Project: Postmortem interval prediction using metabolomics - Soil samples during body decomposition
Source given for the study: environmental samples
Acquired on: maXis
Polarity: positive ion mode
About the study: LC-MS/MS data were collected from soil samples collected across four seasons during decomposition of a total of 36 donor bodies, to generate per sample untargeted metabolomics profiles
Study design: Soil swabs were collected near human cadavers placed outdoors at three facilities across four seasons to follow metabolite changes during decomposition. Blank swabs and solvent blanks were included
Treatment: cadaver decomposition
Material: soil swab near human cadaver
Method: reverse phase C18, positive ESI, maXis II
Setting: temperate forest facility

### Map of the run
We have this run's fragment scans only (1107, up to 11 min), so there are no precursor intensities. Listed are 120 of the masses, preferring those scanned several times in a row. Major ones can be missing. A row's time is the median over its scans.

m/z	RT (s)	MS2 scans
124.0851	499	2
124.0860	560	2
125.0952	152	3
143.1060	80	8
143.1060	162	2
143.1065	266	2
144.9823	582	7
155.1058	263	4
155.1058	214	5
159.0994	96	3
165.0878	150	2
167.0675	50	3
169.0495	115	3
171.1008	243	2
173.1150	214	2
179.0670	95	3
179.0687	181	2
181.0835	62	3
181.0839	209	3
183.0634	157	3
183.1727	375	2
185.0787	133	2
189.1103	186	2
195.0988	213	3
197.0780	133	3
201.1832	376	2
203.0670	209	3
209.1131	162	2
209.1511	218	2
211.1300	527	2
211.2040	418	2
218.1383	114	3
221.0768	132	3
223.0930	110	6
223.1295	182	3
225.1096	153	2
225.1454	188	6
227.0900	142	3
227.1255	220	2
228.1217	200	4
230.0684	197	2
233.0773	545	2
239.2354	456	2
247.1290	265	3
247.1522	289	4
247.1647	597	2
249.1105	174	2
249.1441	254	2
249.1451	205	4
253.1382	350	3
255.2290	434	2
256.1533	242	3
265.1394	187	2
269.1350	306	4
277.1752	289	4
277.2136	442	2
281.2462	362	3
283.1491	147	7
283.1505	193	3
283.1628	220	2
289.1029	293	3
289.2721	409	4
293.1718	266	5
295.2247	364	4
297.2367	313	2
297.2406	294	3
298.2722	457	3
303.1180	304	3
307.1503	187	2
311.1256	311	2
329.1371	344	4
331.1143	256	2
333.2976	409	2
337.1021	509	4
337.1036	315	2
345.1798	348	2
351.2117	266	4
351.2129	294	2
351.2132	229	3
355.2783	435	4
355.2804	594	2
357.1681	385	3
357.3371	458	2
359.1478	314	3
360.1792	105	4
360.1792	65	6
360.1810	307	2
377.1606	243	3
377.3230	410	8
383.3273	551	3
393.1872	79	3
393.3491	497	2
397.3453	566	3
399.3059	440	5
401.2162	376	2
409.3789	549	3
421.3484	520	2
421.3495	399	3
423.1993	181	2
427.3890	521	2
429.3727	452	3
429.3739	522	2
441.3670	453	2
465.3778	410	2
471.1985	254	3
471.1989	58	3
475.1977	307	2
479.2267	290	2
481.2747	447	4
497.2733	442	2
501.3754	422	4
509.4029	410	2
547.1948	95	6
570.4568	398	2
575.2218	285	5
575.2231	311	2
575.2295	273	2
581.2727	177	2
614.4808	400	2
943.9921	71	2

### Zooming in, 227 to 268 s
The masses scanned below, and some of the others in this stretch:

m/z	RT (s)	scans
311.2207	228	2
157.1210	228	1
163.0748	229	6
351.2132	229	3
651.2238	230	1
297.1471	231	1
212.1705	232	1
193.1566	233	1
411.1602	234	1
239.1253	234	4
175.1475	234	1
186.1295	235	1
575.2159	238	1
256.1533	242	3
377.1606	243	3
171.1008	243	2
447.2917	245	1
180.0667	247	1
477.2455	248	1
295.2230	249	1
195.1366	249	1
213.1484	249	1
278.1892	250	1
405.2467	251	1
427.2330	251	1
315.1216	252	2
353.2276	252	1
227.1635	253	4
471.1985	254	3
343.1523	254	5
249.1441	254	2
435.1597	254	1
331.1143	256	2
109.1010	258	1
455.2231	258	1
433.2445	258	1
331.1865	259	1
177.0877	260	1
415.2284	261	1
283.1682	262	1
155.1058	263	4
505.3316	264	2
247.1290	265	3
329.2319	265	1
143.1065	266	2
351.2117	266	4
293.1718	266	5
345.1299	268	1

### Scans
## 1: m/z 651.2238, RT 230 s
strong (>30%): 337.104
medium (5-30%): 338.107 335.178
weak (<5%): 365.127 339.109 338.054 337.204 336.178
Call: [2M+Na]+ of C18H18O5; best candidate, uncertain: Diethylene glycol dibenzoate, O=C(OCCOCCOC(=O)c1ccccc1)c1ccccc1. This ion alone may not settle the call.

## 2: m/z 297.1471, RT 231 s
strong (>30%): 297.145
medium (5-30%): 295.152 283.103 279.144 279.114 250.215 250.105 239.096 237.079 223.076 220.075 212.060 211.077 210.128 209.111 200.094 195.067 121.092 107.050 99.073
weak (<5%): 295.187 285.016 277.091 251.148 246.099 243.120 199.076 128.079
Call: Best ion formula, uncertain: C19H21O3+.

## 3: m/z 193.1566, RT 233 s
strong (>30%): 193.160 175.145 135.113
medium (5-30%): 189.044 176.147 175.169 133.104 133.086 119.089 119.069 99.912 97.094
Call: Composition C13H21O+; not identified further. This scan alone may not settle the call.

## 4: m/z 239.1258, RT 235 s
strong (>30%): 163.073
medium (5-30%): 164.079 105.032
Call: C13H19O4+; most likely C13H18O4 as [M+H]+. No structure assigned.
Peak assignments:
  105.032: C7H5O+
  163.073: C10H11O2+ (C3H8O2 lost)

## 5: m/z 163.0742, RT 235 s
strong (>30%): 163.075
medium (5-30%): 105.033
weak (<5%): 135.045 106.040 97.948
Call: Composition C10H11O2+; not identified further. Possibly formed in the source.
Peak assignments:
  105.033: C7H5O+ (C3H6O lost)
  135.045: C8H7O2+ (C2H4 lost)
  163.075: C10H11O2+ precursor

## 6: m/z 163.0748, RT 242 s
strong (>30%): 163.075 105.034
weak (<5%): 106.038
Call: Composition C10H11O2+; not identified further.
Candidates, with the chance of each:
  Allyl benzoate, C=CCOC(=O)c1ccccc1 as [M+H]+ (23%)
  Benzoylacetone, CC(=O)CC(=O)c1ccccc1 as [M+H]+ (11%)
  3-hydroxypropyl benzoate, O=C(OCCCO)c1ccccc1 as [M+H-H2O]+ (6%)
  none of these (60%)
Peak assignments:
  105.034: C7H5O+ (C3H6O lost)
  163.075: C10H11O2+ precursor

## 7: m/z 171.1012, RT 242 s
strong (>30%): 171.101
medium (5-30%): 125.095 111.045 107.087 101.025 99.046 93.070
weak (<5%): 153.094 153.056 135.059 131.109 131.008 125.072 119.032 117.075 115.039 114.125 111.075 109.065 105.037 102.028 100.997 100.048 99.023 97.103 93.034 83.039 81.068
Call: C9H15O3+; most likely C9H14O3 as [M+H]+. No structure assigned. This scan alone may not settle the call.
Candidates for C9H14O3 [M+H]+, with the chance of each:
  4-methoxy-2-propyl-2,3-dihydropyran-6-one, CCCC1CC(OC)=CC(=O)O1 (10%)
  none of these (90%)
Peak assignments:
  81.068: C6H9+ (C3H6O3 lost)
  93.034: C6H5O+
  93.070: C7H9+ (C2H6O3 lost)
  97.103: C7H13+ (C2H2O3 lost)
  107.087: C8H11+ (CH2O2 + H2O lost)
  109.065: C7H9O+ (C2H6O2 lost)
  111.045: C6H7O2+ (C3H8O lost)
  115.039: C5H7O3+ (C4H8 lost)
  125.095: C8H13O+ (CH2O2 lost)
  171.101: C9H15O3+ precursor

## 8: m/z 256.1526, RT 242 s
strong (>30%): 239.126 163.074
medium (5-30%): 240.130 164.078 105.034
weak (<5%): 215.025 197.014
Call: C13H22NO4+; most likely C13H18O4 as [M+NH4]+. No structure assigned. Likely class: Benzene and substituted derivatives.
Candidates for C13H18O4 [M+NH4]+, with the chance of each:
  1-(2-hydroxypropoxy)propan-2-yl benzoate, CC(O)COCC(C)OC(=O)c1ccccc1 (28%)
  1-(1-hydroxypropan-2-yloxy)propan-2-yl benzoate, CC(CO)OCC(C)OC(=O)c1ccccc1 (9%)
  2-(2-hydroxypropoxy)propyl benzoate, CC(O)COC(C)COC(=O)c1ccccc1 (7%)
  2-(1-hydroxypropan-2-yloxy)propyl benzoate, CC(CO)OC(C)COC(=O)c1ccccc1 (3%)
  none of these (53%)
Peak assignments:
  105.034: C7H5O+
  163.074: C10H11O2+
  239.126: C13H19O4+ (NH3 lost)

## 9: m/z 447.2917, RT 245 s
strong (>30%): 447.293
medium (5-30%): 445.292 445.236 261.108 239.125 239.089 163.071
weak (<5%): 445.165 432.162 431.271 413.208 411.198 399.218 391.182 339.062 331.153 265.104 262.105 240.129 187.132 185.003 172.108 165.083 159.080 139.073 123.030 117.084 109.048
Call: Best ion formula, uncertain: C21H44NaO8+. This ion alone may not settle the call.

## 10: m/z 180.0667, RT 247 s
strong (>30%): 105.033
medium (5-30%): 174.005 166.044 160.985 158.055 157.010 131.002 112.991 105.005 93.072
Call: Composition C9H10NO3+; not identified further. This scan alone may not settle the call. Much of the strong signal is not assigned to this ion.

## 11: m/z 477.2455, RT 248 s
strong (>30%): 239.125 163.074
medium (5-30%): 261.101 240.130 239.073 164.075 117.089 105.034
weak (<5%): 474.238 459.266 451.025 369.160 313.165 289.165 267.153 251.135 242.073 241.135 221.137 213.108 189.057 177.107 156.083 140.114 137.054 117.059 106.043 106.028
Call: Composition C26H37O8+; not identified further.
Peak assignments:
  105.034: C7H5O+
  117.089: C6H13O2+
  163.074: C10H11O2+
  239.073: C15H11O3+
  239.125: C13H19O4+

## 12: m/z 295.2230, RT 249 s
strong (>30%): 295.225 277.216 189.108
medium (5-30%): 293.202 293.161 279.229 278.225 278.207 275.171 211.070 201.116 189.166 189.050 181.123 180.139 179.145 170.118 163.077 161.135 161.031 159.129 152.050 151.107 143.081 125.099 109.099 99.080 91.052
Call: Composition C18H31O3+; not identified further. This scan alone may not settle the call. Much of the strong signal is not assigned to this ion.

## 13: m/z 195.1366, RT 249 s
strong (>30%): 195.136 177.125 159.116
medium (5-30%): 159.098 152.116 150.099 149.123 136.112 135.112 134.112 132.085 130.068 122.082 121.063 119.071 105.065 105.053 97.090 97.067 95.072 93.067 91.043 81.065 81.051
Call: Best ion formula, uncertain: C12H19O2+.

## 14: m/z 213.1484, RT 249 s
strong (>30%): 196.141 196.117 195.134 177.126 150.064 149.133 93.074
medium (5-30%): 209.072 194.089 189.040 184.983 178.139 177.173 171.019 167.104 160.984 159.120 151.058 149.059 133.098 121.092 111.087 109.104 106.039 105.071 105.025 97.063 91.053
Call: Best ion formula, uncertain: C12H21O3+. Much of the strong signal is not assigned to this ion.

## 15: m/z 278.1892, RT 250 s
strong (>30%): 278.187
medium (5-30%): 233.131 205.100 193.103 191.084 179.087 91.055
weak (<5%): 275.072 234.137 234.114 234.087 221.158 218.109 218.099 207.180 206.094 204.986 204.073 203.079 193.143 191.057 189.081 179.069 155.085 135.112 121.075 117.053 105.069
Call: Composition C20H24N+; not identified further.
Peak assignments:
  91.055: C7H7+
  105.069: C8H9+
  155.085: C12H11+
  179.087: C14H11+ (C6H13N lost)
  191.084: C15H11+ (C5H13N lost)
  205.100: C16H13+ (C4H11N lost)
  233.131: C18H17+ (C2H7N lost)

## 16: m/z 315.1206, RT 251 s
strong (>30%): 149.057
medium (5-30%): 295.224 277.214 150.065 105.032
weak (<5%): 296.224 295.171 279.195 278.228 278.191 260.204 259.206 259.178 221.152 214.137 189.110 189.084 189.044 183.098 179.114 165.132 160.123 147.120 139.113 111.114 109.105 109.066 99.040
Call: Best ion formula, uncertain: C18H19O5+. This scan alone may not settle the call. Much of the strong signal is not assigned to this ion.

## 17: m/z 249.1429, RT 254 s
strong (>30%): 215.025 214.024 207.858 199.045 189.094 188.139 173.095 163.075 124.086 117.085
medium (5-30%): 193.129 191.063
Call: Best ion formula, uncertain: C13H22NaO3+. This ion alone may not settle the call.

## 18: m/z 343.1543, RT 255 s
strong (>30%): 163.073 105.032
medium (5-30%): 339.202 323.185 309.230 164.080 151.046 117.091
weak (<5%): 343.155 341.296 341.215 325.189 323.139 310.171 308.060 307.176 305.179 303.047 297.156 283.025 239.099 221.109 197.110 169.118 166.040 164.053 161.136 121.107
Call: [M+H]+ of C20H22O5; best candidate, uncertain: Di(propylene glycol) dibenzoate, CC(COCC(C)OC(=O)c1ccccc1)OC(=O)c1ccccc1. Much of the strong signal is not assigned to this ion.

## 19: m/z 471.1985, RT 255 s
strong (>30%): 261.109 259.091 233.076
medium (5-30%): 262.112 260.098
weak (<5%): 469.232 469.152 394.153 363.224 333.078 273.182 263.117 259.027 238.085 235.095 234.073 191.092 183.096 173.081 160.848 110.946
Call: C24H32NaO8+; most likely C24H32O8 as [M+Na]+. No structure assigned. This scan alone may not settle the call.
Peak assignments:
  233.076: C11H14NaO4+
  259.091: C13H16NaO4+

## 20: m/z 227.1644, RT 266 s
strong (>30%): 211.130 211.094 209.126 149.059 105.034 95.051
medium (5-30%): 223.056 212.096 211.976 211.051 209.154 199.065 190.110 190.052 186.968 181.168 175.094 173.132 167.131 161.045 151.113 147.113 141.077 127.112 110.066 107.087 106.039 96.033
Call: Best ion formula, uncertain: C13H23O3+. This scan alone may not settle the call. Much of the strong signal is not assigned to this ion.

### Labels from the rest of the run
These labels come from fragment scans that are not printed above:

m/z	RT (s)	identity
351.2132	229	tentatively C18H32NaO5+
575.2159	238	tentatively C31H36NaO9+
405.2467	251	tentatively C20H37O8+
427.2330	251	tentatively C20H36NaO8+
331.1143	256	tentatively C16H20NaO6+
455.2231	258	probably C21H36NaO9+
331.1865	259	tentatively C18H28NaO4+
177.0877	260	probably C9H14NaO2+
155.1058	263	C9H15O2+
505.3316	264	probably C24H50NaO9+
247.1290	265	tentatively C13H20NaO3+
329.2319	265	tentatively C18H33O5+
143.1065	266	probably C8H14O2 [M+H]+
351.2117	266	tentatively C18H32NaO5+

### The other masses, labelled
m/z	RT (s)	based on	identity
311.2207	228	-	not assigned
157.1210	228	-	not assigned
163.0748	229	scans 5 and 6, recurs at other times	C10H11O2+ (perhaps background, or a peak's tail)
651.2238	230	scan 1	tentatively Diethylene glycol dibenzoate, C18H18O5 [2M+Na]+, usually a lab contaminant
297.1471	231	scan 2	tentatively C19H21O3+
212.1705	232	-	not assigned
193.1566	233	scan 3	probably C13H21O+
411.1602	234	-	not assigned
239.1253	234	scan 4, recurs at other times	probably C13H18O4 [M+H]+ (perhaps background, or a peak's tail)
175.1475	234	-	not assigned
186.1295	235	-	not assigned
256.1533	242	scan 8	probably C13H18O4 [M+NH4]+
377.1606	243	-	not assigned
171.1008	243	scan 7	probably C9H14O3 [M+H]+
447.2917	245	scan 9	tentatively C21H44NaO8+
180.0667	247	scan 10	probably C9H10NO3+ (the spectrum may be mixed)
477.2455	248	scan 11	C26H37O8+
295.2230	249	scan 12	probably C18H31O3+ (the spectrum may be mixed)
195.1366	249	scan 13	tentatively C12H19O2+
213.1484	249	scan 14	tentatively C12H21O3+ (the spectrum may be mixed)
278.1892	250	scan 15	C20H24N+
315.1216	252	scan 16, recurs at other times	tentatively C18H19O5+ (the spectrum may be mixed) (perhaps background, or a peak's tail)
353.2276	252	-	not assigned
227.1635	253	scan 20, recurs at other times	tentatively C13H23O3+ (the spectrum may be mixed) (perhaps background, or a peak's tail)
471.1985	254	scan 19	probably C24H32O8 [M+Na]+
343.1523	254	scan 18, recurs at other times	tentatively Di(propylene glycol) dibenzoate, C20H22O5 [M+H]+ (the spectrum may be mixed), usually a lab contaminant (perhaps background, or a peak's tail)
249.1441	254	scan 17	tentatively C13H22NaO3+
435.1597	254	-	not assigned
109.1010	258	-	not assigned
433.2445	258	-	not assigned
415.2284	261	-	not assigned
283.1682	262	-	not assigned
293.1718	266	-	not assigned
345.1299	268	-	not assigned